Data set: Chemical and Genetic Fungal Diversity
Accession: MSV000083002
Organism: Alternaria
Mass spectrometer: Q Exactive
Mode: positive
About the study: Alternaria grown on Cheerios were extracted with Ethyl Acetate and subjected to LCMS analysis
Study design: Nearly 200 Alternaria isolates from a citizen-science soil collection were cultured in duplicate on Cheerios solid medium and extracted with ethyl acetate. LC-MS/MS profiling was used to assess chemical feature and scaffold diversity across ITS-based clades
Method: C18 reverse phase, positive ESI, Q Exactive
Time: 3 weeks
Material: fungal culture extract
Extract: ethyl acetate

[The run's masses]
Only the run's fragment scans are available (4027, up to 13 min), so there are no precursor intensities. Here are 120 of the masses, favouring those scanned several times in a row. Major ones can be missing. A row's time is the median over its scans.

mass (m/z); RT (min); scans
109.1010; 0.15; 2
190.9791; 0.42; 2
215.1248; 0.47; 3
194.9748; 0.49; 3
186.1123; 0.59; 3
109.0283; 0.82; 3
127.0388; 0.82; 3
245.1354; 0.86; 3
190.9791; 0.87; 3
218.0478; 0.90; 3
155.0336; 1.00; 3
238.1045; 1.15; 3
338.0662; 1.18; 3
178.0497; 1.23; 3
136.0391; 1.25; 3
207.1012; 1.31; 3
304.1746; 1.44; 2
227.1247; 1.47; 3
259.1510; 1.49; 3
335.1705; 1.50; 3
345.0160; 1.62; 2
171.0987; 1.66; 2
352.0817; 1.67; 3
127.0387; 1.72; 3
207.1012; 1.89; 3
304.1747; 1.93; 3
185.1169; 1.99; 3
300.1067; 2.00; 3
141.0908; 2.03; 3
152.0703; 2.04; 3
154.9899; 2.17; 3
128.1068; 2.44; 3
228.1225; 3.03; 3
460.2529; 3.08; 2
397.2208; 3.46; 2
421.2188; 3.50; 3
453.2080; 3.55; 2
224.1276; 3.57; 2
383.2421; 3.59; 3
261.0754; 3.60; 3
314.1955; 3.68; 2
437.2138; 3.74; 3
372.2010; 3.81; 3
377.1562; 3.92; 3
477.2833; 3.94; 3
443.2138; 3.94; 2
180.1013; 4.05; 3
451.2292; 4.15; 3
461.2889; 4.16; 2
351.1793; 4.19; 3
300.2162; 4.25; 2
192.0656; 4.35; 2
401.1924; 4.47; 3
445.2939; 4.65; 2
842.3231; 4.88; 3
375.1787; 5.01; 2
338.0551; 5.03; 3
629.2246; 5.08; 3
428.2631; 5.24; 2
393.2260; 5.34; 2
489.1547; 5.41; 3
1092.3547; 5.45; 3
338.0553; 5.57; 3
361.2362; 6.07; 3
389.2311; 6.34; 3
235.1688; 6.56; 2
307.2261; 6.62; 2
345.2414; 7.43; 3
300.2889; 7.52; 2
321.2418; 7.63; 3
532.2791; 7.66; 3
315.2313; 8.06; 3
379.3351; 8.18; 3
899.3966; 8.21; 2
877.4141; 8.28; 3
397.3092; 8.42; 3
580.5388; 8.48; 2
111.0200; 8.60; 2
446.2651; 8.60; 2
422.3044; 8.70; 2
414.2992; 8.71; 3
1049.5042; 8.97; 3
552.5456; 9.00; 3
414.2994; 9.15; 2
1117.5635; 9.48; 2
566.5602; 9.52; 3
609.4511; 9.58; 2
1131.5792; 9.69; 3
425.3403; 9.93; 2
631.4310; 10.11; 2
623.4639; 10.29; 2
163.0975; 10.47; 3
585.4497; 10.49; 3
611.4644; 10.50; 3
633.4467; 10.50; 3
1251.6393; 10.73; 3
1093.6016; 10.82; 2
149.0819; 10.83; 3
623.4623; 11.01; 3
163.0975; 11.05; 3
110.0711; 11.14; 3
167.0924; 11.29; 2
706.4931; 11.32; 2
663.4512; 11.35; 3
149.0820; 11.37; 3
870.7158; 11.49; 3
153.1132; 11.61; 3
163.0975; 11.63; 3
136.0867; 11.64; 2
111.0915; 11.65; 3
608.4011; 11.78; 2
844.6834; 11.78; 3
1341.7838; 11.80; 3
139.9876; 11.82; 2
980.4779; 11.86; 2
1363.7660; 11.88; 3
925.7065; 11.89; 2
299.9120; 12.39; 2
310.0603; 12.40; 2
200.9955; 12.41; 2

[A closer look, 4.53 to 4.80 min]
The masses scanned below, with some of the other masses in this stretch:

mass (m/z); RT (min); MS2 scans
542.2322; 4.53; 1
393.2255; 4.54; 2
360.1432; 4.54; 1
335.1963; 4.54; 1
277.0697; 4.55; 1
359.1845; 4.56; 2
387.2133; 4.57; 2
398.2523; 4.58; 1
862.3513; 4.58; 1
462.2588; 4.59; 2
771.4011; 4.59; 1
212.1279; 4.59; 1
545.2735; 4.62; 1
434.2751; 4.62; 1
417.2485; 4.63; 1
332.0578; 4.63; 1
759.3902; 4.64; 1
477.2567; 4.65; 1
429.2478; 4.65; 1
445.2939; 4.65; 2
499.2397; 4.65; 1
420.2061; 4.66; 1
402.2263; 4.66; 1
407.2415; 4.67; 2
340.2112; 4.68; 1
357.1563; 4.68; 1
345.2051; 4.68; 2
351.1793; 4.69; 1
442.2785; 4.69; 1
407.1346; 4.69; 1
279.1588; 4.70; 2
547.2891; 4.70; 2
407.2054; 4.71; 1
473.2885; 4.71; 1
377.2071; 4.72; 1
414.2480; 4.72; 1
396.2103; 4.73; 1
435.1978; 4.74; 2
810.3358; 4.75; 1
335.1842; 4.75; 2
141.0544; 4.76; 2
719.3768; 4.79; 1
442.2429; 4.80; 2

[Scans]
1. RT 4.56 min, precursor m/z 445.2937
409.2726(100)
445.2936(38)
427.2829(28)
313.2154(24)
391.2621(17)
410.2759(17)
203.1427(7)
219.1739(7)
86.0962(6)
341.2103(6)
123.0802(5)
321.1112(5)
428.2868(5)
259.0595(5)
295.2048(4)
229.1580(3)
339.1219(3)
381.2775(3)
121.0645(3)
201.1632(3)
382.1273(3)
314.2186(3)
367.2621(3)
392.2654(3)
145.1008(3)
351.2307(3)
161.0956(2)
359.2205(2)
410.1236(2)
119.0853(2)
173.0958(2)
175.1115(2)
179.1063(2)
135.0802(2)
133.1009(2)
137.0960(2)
Composition C27H41O5+; not identified further. (p = 1.00).
Peak assignments: 445.2936: C27H41O5+ precursor; 427.2829: C27H39O4+ (H2O lost); 409.2726: C27H37O3+ (2 H2O lost); 391.2621: C27H35O2+ (3 H2O lost); 341.2103: C22H29O3+; 313.2154: C21H29O2+; 219.1739: C15H23O+; 203.1427: C14H19O+; 123.0802: C8H11O+

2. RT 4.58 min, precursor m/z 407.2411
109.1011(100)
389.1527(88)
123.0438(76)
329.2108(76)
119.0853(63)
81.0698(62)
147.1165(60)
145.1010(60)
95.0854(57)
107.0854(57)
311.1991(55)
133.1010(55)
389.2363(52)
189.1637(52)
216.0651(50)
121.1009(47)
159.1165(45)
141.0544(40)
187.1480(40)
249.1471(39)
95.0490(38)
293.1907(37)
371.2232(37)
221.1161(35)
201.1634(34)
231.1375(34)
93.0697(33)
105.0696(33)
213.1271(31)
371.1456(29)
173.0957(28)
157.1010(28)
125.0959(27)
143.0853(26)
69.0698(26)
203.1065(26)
Likely formula C23H34O6 ([M+H]+, ion C23H35O6+). (p = 0.79).
Peak assignments: 329.2108: C21H29O3+ (C2H6O3 lost); 311.1991: C21H27O2+; 249.1471: C15H21O3+; 231.1375: C15H19O2+; 221.1161: C13H17O3+; 213.1271: C15H17O+; 203.1065: C13H15O2+; 201.1634: C15H21+; 189.1637: C14H21+; 187.1480: C14H19+; 173.0957: C12H13O+; 159.1165: C12H15+; 157.1010: C12H13+; 147.1165: C11H15+; 145.1010: C11H13+; 143.0853: C11H11+; 141.0544: C7H9O3+; 133.1010: C10H13+; 125.0959: C8H13O+; 123.0438: C7H7O2+; 119.0853: C9H11+; 109.1011: C8H13+; 107.0854: C8H11+; 105.0696: C8H9+; 95.0854: C7H11+; 95.0490: C6H7O+; 93.0697: C7H9+; 81.0698: C6H9+; 69.0698: C5H9+

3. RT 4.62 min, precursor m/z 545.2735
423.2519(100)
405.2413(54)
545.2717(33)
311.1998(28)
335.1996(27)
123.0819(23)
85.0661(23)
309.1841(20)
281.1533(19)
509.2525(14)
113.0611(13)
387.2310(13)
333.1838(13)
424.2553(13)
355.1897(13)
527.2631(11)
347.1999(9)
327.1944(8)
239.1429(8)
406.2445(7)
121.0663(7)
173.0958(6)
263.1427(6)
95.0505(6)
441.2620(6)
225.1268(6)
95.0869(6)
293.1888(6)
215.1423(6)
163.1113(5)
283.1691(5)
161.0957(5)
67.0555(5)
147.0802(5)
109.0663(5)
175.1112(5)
Composition C30H41O9+; not identified further. (p = 0.95).
Peak assignments: 545.2717: C30H41O9+ precursor; 527.2631: C30H39O8+ (H2O lost); 509.2525: C30H37O7+ (2 H2O lost); 441.2620: C27H37O5+; 423.2519: C27H35O4+; 405.2413: C27H33O3+; 387.2310: C27H31O2+; 355.1897: C22H27O4+; 347.1999: C24H27O2+; 335.1996: C23H27O2+; 333.1838: C23H25O2+; 327.1944: C21H27O3+; 311.1998: C21H27O2+; 309.1841: C21H25O2+; 293.1888: C21H25O+; 283.1691: C19H23O2+; 281.1533: C19H21O2+; 263.1427: C19H19O+; 239.1429: C17H19O+; 225.1268: C16H17O+; 215.1423: C15H19O+; 175.1112: C12H15O+; 173.0958: C12H13O+; 163.1113: C11H15O+; 161.0957: C11H13O+; 147.0802: C10H11O+

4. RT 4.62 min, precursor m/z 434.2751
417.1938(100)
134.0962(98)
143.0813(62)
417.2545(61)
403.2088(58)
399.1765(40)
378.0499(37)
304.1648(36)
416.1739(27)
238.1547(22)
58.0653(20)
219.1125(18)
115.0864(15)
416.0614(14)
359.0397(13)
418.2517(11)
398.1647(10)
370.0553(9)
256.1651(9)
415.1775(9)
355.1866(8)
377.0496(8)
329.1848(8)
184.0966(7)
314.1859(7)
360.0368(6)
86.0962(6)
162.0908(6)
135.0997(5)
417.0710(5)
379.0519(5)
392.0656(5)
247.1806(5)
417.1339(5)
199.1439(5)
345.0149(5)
Likely formula C22H32N4O4 ([M+NH4]+, ion C22H36N5O4+).

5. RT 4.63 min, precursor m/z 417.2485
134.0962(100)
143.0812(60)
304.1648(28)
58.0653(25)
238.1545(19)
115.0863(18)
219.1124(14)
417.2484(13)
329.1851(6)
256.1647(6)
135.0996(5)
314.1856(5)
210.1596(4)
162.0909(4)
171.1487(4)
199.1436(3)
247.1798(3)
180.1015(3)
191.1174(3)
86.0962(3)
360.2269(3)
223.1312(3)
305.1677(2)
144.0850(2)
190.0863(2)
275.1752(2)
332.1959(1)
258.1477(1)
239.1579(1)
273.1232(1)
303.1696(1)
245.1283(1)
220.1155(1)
Elutes with scan 4, and together they fit one molecule, C22H32N4O4, as [M+NH4]+ there and [M+H]+ here. So this ion is probably C22H33N4O4+.
Possible structures for C22H32N4O4 [M+H]+ (probability): 0.14 CC(C)CC1N=C(O)C(C)N(C)C(=O)CN=C(O)C(Cc2ccccc2)N(C)C1=O; 0.03 CC(C)CC1NC(=O)C(Cc2ccccc2)N(C)C(=O)CNC(=O)C(C)N(C)C1=O (in silico); 0.83 other
Peak assignments: 417.2484: C22H33N4O4+ precursor; 329.1851: C19H25N2O3+ (C3H8N2O lost); 314.1856: C18H24N3O2+; 304.1648: C16H22N3O3+; 256.1647: C12H22N3O3+; 238.1545: C12H20N3O2+; 219.1124: C12H15N2O2+; 210.1596: C11H20N3O+; 162.0909: C10H12NO+; 143.0812: C6H11N2O2+; 134.0962: C9H12N+; 115.0863: C5H11N2O+; 58.0653: C3H8N+

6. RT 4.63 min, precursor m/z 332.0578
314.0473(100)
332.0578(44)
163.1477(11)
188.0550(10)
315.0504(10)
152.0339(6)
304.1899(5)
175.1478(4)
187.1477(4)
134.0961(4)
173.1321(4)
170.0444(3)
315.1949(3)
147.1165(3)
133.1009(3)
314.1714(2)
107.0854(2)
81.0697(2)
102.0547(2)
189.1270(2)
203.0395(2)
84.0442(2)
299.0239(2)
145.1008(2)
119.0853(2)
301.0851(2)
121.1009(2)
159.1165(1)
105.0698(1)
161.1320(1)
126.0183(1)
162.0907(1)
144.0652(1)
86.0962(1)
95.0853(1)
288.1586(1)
Precursor loses H2O to 314.0473. Formula candidates: C16H14NO5S+ 0.84. The first would be C16H13NO5S as [M+H]+. If C16H14NO5S+: assigned product ions: 314.0473 C16H12NO4S+, 152.0339 C7H6NO3+. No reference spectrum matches.

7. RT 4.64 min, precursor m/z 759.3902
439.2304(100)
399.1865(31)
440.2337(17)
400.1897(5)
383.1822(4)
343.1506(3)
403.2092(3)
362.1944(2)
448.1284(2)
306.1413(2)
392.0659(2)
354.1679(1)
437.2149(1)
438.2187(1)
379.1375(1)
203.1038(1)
Best ion formula, uncertain: C39H60NaO13+. This ion alone may not settle the call. (p = 0.71).
Peak assignments: 399.1865: C16H31O11+

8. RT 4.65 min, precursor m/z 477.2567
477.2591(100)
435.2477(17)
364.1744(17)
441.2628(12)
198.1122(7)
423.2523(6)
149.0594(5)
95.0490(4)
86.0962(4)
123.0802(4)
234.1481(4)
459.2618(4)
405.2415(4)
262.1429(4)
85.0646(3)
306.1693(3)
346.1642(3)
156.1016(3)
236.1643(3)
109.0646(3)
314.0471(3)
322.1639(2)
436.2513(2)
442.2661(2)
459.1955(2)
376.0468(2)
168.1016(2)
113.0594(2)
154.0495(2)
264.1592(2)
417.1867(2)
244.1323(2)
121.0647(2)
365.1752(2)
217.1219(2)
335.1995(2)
Precursor loses C2H2O to 435.2477. By mass alone: 156.1016 C8H14NO2+, 154.0495 C7H8NO3+, 123.0802 C8H11O+, 121.0647 C8H9O+, 113.0594 C6H9O2+, 109.0646 C7H9O+, 95.0490 C6H7O+, 86.0962 C5H12N+, 85.0646 C5H9O+. Formula: undetermined. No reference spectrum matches.

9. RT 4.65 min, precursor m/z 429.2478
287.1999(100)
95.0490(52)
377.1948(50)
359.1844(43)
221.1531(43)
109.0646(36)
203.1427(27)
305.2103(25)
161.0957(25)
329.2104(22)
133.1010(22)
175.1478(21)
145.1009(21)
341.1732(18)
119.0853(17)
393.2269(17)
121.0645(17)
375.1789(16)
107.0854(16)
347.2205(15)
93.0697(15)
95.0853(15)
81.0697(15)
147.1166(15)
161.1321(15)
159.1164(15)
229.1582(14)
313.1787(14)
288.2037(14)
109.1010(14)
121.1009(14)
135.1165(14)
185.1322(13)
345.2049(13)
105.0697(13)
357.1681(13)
Likely formula C22H36O8 ([M+H]+, ion C22H37O8+). (p = 0.85).
Peak assignments: 393.2269: C22H33O6+ (2 H2O lost); 377.1948: C21H29O6+; 359.1844: C21H27O5+; 347.2205: C21H31O4+; 345.2049: C21H29O4+; 341.1732: C21H25O4+; 329.2104: C21H29O3+; 313.1787: C20H25O3+; 305.2103: C19H29O3+; 287.1999: C19H27O2+; 229.1582: C16H21O+; 221.1531: C14H21O2+; 203.1427: C14H19O+; 185.1322: C14H17+; 175.1478: C13H19+; 161.1321: C12H17+; 161.0957: C11H13O+; 159.1164: C12H15+; 147.1166: C11H15+; 145.1009: C11H13+; 135.1165: C10H15+; 133.1010: C10H13+; 121.0645: C8H9O+; 119.0853: C9H11+; 109.1010: C8H13+; 109.0646: C7H9O+; 107.0854: C8H11+; 105.0697: C8H9+; 95.0853: C7H11+; 95.0490: C6H7O+; 93.0697: C7H9+; 81.0697: C6H9+

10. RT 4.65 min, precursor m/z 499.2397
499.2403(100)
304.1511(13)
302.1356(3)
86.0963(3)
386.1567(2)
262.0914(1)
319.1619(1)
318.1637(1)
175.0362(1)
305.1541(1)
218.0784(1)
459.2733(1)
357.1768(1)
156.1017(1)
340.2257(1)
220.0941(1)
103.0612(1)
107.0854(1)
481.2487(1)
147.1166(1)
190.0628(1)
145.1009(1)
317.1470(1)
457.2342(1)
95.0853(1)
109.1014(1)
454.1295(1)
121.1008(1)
By mass alone: 156.1017 C8H14NO2+, 86.0963 C5H12N+. Formula: undetermined. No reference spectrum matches.

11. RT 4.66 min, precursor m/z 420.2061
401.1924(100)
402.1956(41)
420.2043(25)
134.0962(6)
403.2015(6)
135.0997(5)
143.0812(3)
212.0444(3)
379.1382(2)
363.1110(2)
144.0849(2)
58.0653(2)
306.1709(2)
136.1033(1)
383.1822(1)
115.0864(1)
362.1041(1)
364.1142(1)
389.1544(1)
Likely formula C21H32O7 ([M+Na]+, ion C21H32NaO7+). What was isolated is the M+1 isotope of that ion. (p = 0.74)

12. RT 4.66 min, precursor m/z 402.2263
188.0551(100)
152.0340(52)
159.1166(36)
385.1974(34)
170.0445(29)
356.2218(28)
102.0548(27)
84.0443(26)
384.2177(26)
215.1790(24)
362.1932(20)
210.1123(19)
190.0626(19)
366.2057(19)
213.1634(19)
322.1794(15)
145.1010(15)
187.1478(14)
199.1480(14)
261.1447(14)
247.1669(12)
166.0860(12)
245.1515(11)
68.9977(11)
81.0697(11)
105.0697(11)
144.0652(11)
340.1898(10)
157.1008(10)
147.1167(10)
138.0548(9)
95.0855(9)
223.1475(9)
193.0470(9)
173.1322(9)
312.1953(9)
Composition C23H32NO5+; not identified further. (p = 1.00).
Peak assignments: 366.2057: C23H28NO3+ (2 H2O lost); 356.2218: C22H30NO3+ (CH2O2 lost); 340.1898: C21H26NO3+ (C2H6O2 lost); 322.1794: C21H24NO2+; 312.1953: C20H26NO2+ (C3H6O3 lost); 223.1475: C17H19+; 215.1790: C16H23+; 213.1634: C16H21+; 210.1123: C11H16NO3+; 199.1480: C15H19+; 190.0626: C11H10O3+•; 188.0551: C7H10NO5+; 187.1478: C14H19+; 173.1322: C13H17+; 170.0445: C7H8NO4+; 166.0860: C9H12NO2+; 159.1166: C12H15+; 157.1008: C12H13+; 152.0340: C7H6NO3+; 147.1167: C11H15+; 145.1010: C11H13+; 144.0652: C6H10NO3+; 138.0548: C7H8NO2+; 105.0697: C8H9+; 102.0548: C4H8NO2+; 95.0855: C7H11+; 84.0443: C4H6NO+; 81.0697: C6H9+; 68.9977: C3HO2+

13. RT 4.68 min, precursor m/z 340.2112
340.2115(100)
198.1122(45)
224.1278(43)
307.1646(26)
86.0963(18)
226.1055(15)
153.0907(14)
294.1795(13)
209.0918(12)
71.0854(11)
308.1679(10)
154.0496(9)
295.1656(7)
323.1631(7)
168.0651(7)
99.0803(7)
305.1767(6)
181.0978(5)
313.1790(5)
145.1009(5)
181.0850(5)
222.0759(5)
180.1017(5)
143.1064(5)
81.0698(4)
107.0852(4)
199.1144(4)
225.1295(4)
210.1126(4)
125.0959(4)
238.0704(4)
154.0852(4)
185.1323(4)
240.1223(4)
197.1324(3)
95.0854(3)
Likely formula C18H29NO5 ([M+H]+, ion C18H30NO5+). (p = 0.78).
Peak assignments: 340.2115: C18H30NO5+ precursor; 240.1223: C12H18NO4+; 224.1278: C12H18NO3+; 210.1126: C11H16NO3+; 198.1122: C10H16NO3+; 197.1324: C15H17+; 185.1323: C14H17+; 181.0850: C10H13O3+; 180.1017: C10H14NO2+; 168.0651: C8H10NO3+; 154.0852: C8H12NO2+; 154.0496: C7H8NO3+; 153.0907: C9H13O2+; 145.1009: C11H13+; 143.1064: C8H15O2+; 125.0959: C8H13O+; 107.0852: C8H11+; 99.0803: C6H11O+; 95.0854: C7H11+; 86.0963: C5H12N+; 81.0698: C6H9+; 71.0854: C5H11+

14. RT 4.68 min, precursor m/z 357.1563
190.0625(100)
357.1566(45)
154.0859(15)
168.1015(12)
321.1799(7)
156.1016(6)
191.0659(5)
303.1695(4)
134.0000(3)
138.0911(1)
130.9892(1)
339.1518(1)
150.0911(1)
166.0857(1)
By mass alone: 156.1016 C8H14NO2+, 154.0859 C8H12NO2+. Formula candidates: C16H26N2O5P+ 0.32. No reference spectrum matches.

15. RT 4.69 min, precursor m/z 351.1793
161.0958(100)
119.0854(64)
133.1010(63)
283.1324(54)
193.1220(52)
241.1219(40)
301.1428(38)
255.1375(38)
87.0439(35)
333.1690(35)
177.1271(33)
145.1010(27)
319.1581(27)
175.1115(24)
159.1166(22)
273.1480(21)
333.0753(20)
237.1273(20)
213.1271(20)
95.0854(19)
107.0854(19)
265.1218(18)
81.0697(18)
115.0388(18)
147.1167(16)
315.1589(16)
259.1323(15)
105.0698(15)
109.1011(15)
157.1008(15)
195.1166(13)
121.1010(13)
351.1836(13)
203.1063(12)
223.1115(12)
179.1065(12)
Composition C19H27O6+; not identified further. (p = 0.99).
Peak assignments: 351.1836: C19H27O6+ precursor; 333.1690: C19H25O5+ (H2O lost); 315.1589: C19H23O4+ (2 H2O lost); 301.1428: C18H21O4+; 283.1324: C18H19O3+; 273.1480: C17H21O3+ (C2H6O3 lost); 265.1218: C18H17O2+; 259.1323: C16H19O3+ (C3H8O3 lost); 255.1375: C17H19O2+; 241.1219: C16H17O2+; 237.1273: C17H17O+; 223.1115: C16H15O+; 213.1271: C15H17O+; 203.1063: C13H15O2+; 193.1220: C12H17O2+; 179.1065: C11H15O2+; 177.1271: C12H17O+; 175.1115: C12H15O+; 161.0958: C11H13O+; 159.1166: C12H15+; 157.1008: C12H13+; 147.1167: C11H15+; 145.1010: C11H13+; 133.1010: C10H13+; 119.0854: C9H11+; 115.0388: C5H7O3+; 109.1011: C8H13+; 107.0854: C8H11+; 105.0698: C8H9+; 95.0854: C7H11+; 87.0439: C4H7O2+; 81.0697: C6H9+

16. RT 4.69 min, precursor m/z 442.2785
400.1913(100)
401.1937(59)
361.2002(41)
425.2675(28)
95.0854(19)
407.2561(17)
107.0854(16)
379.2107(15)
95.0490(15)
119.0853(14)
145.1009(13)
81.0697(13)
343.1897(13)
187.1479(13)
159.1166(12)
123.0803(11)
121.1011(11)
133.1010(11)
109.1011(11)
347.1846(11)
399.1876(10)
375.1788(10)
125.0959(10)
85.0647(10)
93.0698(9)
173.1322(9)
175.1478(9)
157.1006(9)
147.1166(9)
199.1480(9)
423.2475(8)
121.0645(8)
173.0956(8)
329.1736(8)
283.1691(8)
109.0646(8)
Best ion formula, uncertain: C23H40NO7+. (p = 0.58).
Peak assignments: 379.2107: C21H31O6+; 361.2002: C21H29O5+; 347.1846: C20H27O5+; 343.1897: C21H27O4+; 329.1736: C20H25O4+; 199.1480: C15H19+; 187.1479: C14H19+; 175.1478: C13H19+; 173.1322: C13H17+; 173.0956: C12H13O+; 159.1166: C12H15+; 157.1006: C12H13+; 147.1166: C11H15+; 145.1009: C11H13+; 133.1010: C10H13+; 125.0959: C8H13O+; 123.0803: C8H11O+; 121.0645: C8H9O+; 119.0853: C9H11+; 109.1011: C8H13+; 109.0646: C7H9O+; 107.0854: C8H11+; 95.0854: C7H11+; 95.0490: C6H7O+; 93.0698: C7H9+; 85.0647: C5H9O+; 81.0697: C6H9+

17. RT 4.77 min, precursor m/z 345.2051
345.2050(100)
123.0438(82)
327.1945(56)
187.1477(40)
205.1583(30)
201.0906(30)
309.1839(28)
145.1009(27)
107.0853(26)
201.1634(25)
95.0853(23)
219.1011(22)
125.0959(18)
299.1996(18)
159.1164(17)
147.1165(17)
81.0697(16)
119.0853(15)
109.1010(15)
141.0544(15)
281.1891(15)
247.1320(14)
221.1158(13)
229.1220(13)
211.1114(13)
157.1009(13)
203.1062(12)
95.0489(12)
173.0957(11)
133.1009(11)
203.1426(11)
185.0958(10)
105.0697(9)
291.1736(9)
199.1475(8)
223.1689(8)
Composition C21H29O4+; not identified further. (p = 1.00).
Peak assignments: 345.2050: C21H29O4+ precursor; 327.1945: C21H27O3+ (H2O lost); 309.1839: C21H25O2+ (2 H2O lost); 299.1996: C20H27O2+ (CH2O2 lost); 291.1736: C21H23O+ (3 H2O lost); 281.1891: C20H25O+ (CH2O2 + H2O lost); 247.1320: C15H19O3+ (C6H10O lost); 229.1220: C15H17O2+; 223.1689: C14H23O2+; 221.1158: C13H17O3+; 219.1011: C13H15O3+; 211.1114: C15H15O+; 205.1583: C14H21O+; 203.1426: C14H19O+; 203.1062: C13H15O2+; 201.1634: C15H21+; 201.0906: C13H13O2+; 199.1475: C15H19+; 187.1477: C14H19+; 185.0958: C13H13O+; 173.0957: C12H13O+; 159.1164: C12H15+; 157.1009: C12H13+; 147.1165: C11H15+; 145.1009: C11H13+; 141.0544: C7H9O3+; 133.1009: C10H13+; 125.0959: C8H13O+; 123.0438: C7H7O2+; 119.0853: C9H11+; 109.1010: C8H13+; 107.0853: C8H11+; 105.0697: C8H9+; 95.0853: C7H11+; 95.0489: C6H7O+; 81.0697: C6H9+

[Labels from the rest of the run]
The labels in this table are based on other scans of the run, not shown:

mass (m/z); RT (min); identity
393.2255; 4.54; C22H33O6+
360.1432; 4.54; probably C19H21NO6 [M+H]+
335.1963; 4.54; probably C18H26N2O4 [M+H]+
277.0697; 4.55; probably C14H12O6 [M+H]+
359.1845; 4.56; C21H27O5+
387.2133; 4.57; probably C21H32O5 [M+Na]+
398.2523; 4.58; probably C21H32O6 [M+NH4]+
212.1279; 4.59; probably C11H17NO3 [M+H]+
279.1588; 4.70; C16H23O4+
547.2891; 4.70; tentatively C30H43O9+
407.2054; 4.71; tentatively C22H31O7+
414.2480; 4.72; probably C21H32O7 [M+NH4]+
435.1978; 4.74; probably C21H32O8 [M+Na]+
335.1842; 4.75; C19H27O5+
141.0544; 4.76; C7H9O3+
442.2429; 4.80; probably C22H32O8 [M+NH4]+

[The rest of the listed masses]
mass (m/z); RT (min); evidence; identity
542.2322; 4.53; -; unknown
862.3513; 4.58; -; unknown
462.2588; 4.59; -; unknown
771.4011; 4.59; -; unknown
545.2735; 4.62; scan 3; C30H41O9+
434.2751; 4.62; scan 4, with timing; probably [M+NH4]+ of the molecule that gives 417.2485 (C22H32N4O4)
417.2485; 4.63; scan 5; probably C22H32N4O4 [M+H]+
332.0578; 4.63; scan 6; unknown
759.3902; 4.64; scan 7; tentatively C39H60NaO13+
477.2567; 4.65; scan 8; unknown
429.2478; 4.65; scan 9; probably C22H36O8 [M+H]+
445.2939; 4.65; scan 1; C27H41O5+
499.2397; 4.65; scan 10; unknown
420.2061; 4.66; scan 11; perhaps an isotope peak of C21H32NaO7+
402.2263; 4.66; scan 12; C23H32NO5+
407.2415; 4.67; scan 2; probably C23H34O6 [M+H]+
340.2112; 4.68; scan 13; probably C18H29NO5 [M+H]+
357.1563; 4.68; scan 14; unknown
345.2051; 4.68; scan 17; C21H29O4+
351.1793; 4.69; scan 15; C19H27O6+
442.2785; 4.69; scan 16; tentatively C23H40NO7+
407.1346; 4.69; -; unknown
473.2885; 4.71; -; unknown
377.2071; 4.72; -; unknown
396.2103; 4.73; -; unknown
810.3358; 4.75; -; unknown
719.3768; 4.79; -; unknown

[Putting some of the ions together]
- At 4.63 min, 2 masses probably come from one molecule, C22H32N4O4: 417.2485 [M+H]+ and 434.2751 [M+NH4]+.